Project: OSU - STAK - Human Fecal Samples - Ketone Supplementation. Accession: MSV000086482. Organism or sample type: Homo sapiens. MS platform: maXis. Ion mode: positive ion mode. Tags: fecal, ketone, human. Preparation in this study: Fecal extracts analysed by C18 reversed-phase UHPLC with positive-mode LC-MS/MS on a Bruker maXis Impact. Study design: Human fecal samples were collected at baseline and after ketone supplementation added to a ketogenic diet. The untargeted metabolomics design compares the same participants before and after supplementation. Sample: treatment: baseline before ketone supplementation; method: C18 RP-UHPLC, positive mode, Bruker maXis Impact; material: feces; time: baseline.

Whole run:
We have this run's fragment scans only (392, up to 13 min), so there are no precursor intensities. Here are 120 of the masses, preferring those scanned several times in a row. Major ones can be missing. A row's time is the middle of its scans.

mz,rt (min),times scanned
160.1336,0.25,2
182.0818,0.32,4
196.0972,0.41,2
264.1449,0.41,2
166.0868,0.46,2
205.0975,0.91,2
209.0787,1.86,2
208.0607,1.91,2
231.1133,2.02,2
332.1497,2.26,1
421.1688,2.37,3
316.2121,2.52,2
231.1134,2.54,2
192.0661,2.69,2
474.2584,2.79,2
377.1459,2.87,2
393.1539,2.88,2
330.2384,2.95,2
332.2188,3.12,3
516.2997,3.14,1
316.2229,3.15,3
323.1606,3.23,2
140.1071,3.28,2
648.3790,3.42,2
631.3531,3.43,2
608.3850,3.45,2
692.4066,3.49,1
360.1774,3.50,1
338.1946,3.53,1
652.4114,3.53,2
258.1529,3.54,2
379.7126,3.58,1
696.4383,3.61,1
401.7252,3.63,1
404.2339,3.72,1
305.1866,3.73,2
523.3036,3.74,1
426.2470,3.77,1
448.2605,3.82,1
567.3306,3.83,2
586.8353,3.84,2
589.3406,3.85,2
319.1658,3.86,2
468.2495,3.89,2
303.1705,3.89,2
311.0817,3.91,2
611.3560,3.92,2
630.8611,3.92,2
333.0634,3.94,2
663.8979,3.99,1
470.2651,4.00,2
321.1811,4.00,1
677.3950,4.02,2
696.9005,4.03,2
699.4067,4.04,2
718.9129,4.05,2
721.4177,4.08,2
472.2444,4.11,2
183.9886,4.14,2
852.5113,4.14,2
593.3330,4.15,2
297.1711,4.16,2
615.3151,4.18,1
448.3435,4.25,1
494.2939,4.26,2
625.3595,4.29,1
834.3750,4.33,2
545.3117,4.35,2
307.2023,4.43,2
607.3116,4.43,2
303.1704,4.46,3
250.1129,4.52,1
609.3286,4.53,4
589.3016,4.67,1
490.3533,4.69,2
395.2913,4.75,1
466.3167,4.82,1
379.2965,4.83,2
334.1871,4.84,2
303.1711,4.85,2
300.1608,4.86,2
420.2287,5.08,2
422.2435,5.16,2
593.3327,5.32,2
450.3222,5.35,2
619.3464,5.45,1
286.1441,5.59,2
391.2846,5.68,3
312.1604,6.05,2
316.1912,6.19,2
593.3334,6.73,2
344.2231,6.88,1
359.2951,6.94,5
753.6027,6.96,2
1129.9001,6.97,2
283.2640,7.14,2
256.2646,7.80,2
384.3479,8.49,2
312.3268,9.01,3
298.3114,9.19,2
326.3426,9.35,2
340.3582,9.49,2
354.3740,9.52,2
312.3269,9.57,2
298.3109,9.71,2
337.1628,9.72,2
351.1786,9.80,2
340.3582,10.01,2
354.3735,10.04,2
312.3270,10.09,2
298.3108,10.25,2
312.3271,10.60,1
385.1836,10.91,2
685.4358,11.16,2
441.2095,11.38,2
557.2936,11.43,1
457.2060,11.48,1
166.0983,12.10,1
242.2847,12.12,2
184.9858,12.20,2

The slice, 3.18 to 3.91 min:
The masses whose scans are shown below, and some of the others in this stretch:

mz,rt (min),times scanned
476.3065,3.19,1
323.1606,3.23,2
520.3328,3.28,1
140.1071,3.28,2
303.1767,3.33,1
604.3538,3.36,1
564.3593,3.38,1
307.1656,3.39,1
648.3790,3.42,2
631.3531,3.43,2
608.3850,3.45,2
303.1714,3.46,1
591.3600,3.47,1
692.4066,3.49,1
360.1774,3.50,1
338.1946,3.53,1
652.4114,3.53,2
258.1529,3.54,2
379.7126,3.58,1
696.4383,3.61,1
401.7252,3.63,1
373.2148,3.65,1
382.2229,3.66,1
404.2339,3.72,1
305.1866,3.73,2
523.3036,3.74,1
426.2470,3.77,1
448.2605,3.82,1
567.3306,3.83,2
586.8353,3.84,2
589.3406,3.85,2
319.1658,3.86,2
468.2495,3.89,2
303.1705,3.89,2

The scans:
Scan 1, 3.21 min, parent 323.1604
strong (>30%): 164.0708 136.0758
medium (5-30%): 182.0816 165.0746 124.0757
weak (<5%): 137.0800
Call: Tentative composition C16H23N2O5+. Estimated probability 0.51.
Annotated peaks:
  m/z 182.0816 C9H12NO3+
  m/z 164.0708 C9H10NO2+
  m/z 136.0758 C8H10NO+
  m/z 124.0757 C7H10NO+

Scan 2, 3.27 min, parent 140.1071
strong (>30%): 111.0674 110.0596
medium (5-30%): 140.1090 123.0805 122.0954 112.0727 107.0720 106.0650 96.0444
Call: Composition C8H14NO+; not identified further. Estimated probability 1.00.
Annotated peaks:
  m/z 123.0805 C8H11O+
  m/z 122.0954 C8H12N+
  m/z 110.0596 C6H8NO+
  m/z 107.0720 C7H9N+•
  m/z 106.0650 C7H8N+
  m/z 96.0444 C5H6NO+

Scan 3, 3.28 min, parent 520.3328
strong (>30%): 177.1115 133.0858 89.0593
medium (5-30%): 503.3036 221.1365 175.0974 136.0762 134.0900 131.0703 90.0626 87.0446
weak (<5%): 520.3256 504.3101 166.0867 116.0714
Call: Level 3: C22H46O12 | [M+NH4]+ | undecaethylene glycol or isomer | OCCOCCOCCOCCOCCOCCOCCOCCOCCOCCOCCO. Class: Organic oxygen compounds > Organooxygen compounds.
Annotated peaks:
  m/z 503.3036 C22H47O12+
  m/z 177.1115 C8H17O4+
  m/z 175.0974 C8H15O4+
  m/z 133.0858 C6H13O3+
  m/z 131.0703 C6H11O3+
  m/z 89.0593 C4H9O2+
  m/z 87.0446 C4H7O2+

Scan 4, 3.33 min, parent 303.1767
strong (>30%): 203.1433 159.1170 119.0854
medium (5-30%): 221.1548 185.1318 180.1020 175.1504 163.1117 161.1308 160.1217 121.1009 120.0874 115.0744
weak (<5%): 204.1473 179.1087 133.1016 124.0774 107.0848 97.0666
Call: Small ions: 159.1170 C12H15+, 121.1009 C9H13+, 119.0854 C9H11+.

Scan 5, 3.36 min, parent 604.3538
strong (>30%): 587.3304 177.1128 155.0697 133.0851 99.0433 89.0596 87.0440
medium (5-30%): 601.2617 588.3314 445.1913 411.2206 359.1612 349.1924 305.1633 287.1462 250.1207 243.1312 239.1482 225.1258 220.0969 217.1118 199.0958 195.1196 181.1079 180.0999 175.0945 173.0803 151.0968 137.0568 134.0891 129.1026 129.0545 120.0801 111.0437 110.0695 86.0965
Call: Ion C26H54NO14+, likely [M+NH4]+ of C26H50O14; structure open. Estimated probability 0.92.
Annotated peaks:
  m/z 587.3304 C26H51O14+
  m/z 445.1913 C17H33O13+
  m/z 411.2206 C18H35O10+
  m/z 305.1633 C17H23NO4+•
  m/z 239.1482 C10H23O6+
  m/z 220.0969 C12H14NO3+
  m/z 199.0958 C10H15O4+
  m/z 181.1079 C7H17O5+
  m/z 177.1128 C8H17O4+
  m/z 173.0803 C8H13O4+
  m/z 155.0697 C8H11O3+
  m/z 151.0968 C6H15O4+
  m/z 133.0851 C6H13O3+
  m/z 129.0545 C6H9O3+
  m/z 111.0437 C6H7O2+
  m/z 99.0433 C5H7O2+
  m/z 89.0596 C4H9O2+
  m/z 87.0440 C4H7O2+

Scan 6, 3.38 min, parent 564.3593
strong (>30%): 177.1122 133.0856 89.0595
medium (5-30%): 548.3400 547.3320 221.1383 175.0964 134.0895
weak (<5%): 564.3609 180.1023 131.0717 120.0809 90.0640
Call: Tentative: dodecaethylene glycol (C24H50O13, [M+NH4]+), O(CCOCCO)CCOCCOCCOCCOCCOCCOCCOCCOCCOCCO, or a close isomer. Compound class: Organic oxygen compounds / Organooxygen compounds.
Annotated peaks:
  m/z 564.3609 precursor
  m/z 547.3320 C24H51O13+
  m/z 221.1383 C10H21O5+
  m/z 177.1122 C8H17O4+
  m/z 175.0964 C8H15O4+
  m/z 133.0856 C6H13O3+
  m/z 89.0595 C4H9O2+

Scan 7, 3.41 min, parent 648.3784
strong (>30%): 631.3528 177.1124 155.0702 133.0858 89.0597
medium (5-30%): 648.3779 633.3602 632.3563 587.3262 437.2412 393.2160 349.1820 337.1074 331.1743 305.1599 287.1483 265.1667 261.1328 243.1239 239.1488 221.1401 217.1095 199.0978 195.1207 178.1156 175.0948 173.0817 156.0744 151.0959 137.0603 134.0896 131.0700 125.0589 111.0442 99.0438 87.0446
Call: Ion C28H58NO15+, likely [M+NH4]+ of C28H54O15; structure open. Estimated probability 0.93.
Annotated peaks:
  m/z 648.3779 precursor
  m/z 631.3528 C28H55O15+
  m/z 587.3262 C26H51O14+
  m/z 349.1820 C26H23N+•
  m/z 337.1074 C20H17O5+
  m/z 331.1743 C16H27O7+
  m/z 305.1599 C14H25O7+
  m/z 287.1483 C14H23O6+
  m/z 261.1328 C12H21O6+
  m/z 243.1239 C12H19O5+
  m/z 239.1488 C10H23O6+
  m/z 221.1401 C13H19NO2+•
  m/z 177.1124 C8H17O4+
  m/z 173.0817 C8H13O4+
  m/z 155.0702 C8H11O3+
  m/z 151.0959 C6H15O4+
  m/z 137.0603 C8H9O2+
  m/z 133.0858 C6H13O3+
  m/z 131.0700 C6H11O3+
  m/z 125.0589 C7H9O2+
  m/z 111.0442 C6H7O2+
  m/z 99.0438 C5H7O2+
  m/z 89.0597 C4H9O2+
  m/z 87.0446 C4H7O2+
Chance of each structure for C28H54O15 [M+NH4]+:
  OCCOCCOCCOCCOCCOCCOC1COC2C(OCCOCCOCCOCCOCCO)COC12 (in silico) 8%
  O=C(O)CCCCC(=O)OCCOCCOCCOCCOCCOCCOCCOCCOCCOCCOCCO 5%
  other 87%

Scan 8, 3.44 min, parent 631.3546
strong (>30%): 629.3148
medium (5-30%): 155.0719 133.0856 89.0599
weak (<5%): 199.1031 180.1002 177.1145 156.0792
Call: Elutes with scan 7, and the two masses fit one molecule, C28H54O15, as [M+NH4]+ there and [M+H]+ here. So this ion is probably C28H55O15+.

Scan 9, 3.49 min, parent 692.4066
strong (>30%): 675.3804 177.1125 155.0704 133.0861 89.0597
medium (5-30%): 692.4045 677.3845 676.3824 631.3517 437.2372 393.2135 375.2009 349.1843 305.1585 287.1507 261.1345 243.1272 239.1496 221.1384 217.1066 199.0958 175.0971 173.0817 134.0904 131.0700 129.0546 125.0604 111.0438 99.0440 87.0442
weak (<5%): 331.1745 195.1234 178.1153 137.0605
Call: Ion C30H62NO16+, likely [M+NH4]+ of C30H58O16; structure open. Estimated probability 0.92.
Annotated peaks:
  m/z 692.4045 precursor
  m/z 675.3804 C30H59O16+
  m/z 631.3517 C28H55O15+
  m/z 375.2009 C18H31O8+
  m/z 349.1843 C16H29O8+
  m/z 331.1745 C16H27O7+
  m/z 305.1585 C14H25O7+
  m/z 261.1345 C12H21O6+
  m/z 239.1496 C10H23O6+
  m/z 221.1384 C10H21O5+
  m/z 217.1066 C10H17O5+
  m/z 199.0958 C10H15O4+
  m/z 195.1234 C8H19O5+
  m/z 177.1125 C8H17O4+
  m/z 175.0971 C8H15O4+
  m/z 173.0817 C8H13O4+
  m/z 155.0704 C8H11O3+
  m/z 137.0605 C8H9O2+
  m/z 133.0861 C6H13O3+
  m/z 131.0700 C6H11O3+
  m/z 129.0546 C6H9O3+
  m/z 125.0604 C7H9O2+
  m/z 111.0438 C6H7O2+
  m/z 99.0440 C5H7O2+
  m/z 89.0597 C4H9O2+
  m/z 87.0442 C4H7O2+
Chance of each structure for C30H58O16 [M+NH4]+:
  OCCOCCOCCOCCOCCOCCOC1COC2C(OCCOCCOCCOCCOCCOCCO)COC12 (in silico) 8%
  O=C(O)CCCCC(=O)OCCOCCOCCOCCOCCOCCOCCOCCOCCOCCOCCOCCO 4%
  O=C(CCCCC(=O)OCCOCCOCCOCCOCCOCCO)OCCOCCOCCOCCOCCOCCO (in silico) 3%
  other 85%

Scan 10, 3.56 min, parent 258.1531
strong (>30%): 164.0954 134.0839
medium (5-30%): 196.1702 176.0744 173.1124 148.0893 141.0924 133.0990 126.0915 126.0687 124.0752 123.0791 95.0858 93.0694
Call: Small ions: 126.0915 C7H12NO+, 95.0858 C7H11+, 93.0694 C7H9+.

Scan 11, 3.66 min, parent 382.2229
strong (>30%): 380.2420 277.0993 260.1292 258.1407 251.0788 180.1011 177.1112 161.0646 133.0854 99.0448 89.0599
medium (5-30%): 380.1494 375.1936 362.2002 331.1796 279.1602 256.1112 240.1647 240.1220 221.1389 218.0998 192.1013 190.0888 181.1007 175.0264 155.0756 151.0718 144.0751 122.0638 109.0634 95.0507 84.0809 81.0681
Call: Composition C20H32NO6+; not identified further. Estimated probability 0.96.
Annotated peaks:
  m/z 279.1602 C16H23O4+
  m/z 251.0788 C12H13NO5+•
  m/z 240.1220 C12H18NO4+
  m/z 221.1389 C10H21O5+
  m/z 192.1013 C11H14NO2+
  m/z 181.1007 C14H13+
  m/z 180.1011 C10H14NO2+
  m/z 177.1112 C8H17O4+
  m/z 175.0264 C9H5NO3+•
  m/z 133.0854 C6H13O3+
  m/z 99.0448 C5H7O2+
  m/z 89.0599 C4H9O2+
  m/z 84.0809 C5H10N+
Chance of each structure for C20H33NO7 [M+H-H2O]+:
  candoxatrilat, COCCOCC(CC1(C(=O)NC2CCC(C(=O)O)CC2)CCCC1)C(=O)O 28%
  other 72%

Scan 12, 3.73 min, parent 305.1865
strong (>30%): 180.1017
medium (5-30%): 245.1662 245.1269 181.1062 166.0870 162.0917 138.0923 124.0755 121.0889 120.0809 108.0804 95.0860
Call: Composition C17H25N2O3+; not identified further. Estimated probability 0.98.
Annotated peaks:
  m/z 245.1662 C15H21N2O+
  m/z 180.1017 C10H14NO2+
  m/z 166.0870 C9H12NO2+
  m/z 162.0917 C10H12NO+
  m/z 124.0755 C7H10NO+
  m/z 121.0889 C8H11N+•
  m/z 120.0809 C8H10N+
  m/z 108.0804 C7H10N+
  m/z 95.0860 C7H11+

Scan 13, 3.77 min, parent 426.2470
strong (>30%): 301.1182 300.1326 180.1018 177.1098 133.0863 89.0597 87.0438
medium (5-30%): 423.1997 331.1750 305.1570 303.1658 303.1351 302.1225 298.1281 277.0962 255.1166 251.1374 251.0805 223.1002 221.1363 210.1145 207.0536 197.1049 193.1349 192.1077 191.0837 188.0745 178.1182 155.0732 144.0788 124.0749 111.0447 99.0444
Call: Small ions: 133.0863 C6H13O3+, 111.0447 C6H7O2+, 99.0444 C5H7O2+, 89.0597 C4H9O2+, 87.0438 C4H7O2+.

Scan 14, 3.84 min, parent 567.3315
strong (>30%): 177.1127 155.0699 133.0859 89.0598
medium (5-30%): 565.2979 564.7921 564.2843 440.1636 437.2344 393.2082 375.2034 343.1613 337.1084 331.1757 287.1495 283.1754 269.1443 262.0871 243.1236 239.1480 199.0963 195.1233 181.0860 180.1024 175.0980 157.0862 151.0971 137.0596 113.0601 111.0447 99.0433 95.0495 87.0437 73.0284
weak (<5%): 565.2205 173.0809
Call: Small ions: 157.0862 C8H13O3+, 113.0601 C6H9O2+, 111.0447 C6H7O2+, 95.0495 C6H7O+, 89.0598 C4H9O2+, 87.0437 C4H7O2+, 73.0284 C3H5O2+. Ranked ion formulas (unconfirmed): C34H47O7+ 0.45.

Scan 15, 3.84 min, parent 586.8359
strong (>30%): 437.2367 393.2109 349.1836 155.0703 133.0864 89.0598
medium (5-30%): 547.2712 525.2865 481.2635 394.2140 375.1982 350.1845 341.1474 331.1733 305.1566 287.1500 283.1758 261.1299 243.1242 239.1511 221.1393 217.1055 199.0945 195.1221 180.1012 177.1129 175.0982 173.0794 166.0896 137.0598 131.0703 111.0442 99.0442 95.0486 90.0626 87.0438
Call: Small ions: 155.0703 C8H11O3+, 133.0864 C6H13O3+, 131.0703 C6H11O3+, 111.0442 C6H7O2+, 99.0442 C5H7O2+, 89.0598 C4H9O2+, 87.0438 C4H7O2+.

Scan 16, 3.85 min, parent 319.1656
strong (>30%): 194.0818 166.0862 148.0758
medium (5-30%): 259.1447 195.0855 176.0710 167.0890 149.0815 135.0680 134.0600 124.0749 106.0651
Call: Ion C17H23N2O4+, likely [M+H]+ of C17H22N2O4; structure open. Estimated probability 0.88.
Annotated peaks:
  m/z 259.1447 C15H19N2O2+
  m/z 194.0818 C10H12NO3+
  m/z 176.0710 C10H10NO2+
  m/z 166.0862 C9H12NO2+
  m/z 148.0758 C9H10NO+
  m/z 134.0600 C8H8NO+
  m/z 124.0749 C7H10NO+
  m/z 106.0651 C7H8N+

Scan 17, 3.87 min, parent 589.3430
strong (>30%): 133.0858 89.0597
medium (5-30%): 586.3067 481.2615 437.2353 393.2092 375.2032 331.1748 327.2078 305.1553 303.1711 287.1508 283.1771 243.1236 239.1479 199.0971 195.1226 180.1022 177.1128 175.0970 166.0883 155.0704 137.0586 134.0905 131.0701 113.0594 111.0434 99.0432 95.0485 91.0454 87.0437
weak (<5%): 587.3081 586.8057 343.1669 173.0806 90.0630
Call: Small ions: 155.0704 C8H11O3+, 89.0597 C4H9O2+, 87.0437 C4H7O2+. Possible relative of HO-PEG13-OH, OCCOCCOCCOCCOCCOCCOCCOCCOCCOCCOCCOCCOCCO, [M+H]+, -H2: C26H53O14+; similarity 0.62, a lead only.

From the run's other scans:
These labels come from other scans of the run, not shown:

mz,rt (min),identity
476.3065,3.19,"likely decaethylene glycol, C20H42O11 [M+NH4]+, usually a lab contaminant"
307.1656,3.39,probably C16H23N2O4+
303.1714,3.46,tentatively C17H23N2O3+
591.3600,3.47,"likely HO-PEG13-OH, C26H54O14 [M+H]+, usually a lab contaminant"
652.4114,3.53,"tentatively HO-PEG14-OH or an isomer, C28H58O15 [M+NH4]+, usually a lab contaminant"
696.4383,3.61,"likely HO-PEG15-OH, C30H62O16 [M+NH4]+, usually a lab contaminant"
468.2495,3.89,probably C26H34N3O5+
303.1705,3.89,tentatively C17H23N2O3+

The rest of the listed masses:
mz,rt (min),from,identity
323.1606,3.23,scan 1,tentatively C16H23N2O5+
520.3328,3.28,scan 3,"tentatively undecaethylene glycol or an isomer, C22H46O12 [M+NH4]+, usually a lab contaminant"
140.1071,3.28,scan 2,C8H14NO+
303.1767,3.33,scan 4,unknown
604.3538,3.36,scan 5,probably C26H50O14 [M+NH4]+
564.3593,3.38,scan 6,"tentatively dodecaethylene glycol or an isomer, C24H50O13 [M+NH4]+, usually a lab contaminant"
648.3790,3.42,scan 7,probably C28H54O15 [M+NH4]+
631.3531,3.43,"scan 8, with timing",probably [M+H]+ of the molecule that gives 648.3790 (C28H54O15)
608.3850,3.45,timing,"probably [M+NH4]+ of the molecule that gives 591.3600 (likely HO-PEG13-OH), usually a lab contaminant"
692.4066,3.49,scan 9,probably C30H58O16 [M+NH4]+
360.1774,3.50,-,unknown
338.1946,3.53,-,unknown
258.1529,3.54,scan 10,unknown
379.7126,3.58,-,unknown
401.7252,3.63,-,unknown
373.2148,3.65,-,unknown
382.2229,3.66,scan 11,C20H32NO6+
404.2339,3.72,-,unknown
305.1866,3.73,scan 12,C17H25N2O3+
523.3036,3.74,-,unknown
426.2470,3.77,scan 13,unknown
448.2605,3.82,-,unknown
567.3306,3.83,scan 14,unknown
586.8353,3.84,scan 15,unknown
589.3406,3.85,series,"likely a PEG-type polymer or detergent, one of a series with steps of C2H4O"
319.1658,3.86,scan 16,probably C17H22N2O4 [M+H]+

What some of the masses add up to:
- At 3.42 min, 2 masses probably come from one molecule, C28H54O15: 648.3790 [M+NH4]+ and 631.3531 [M+H]+.
- At 3.47 min, 2 masses probably come from one molecule, likely HO-PEG13-OH (C26H54O14), usually a lab contaminant: 591.3600 [M+H]+ and 608.3850 [M+NH4]+.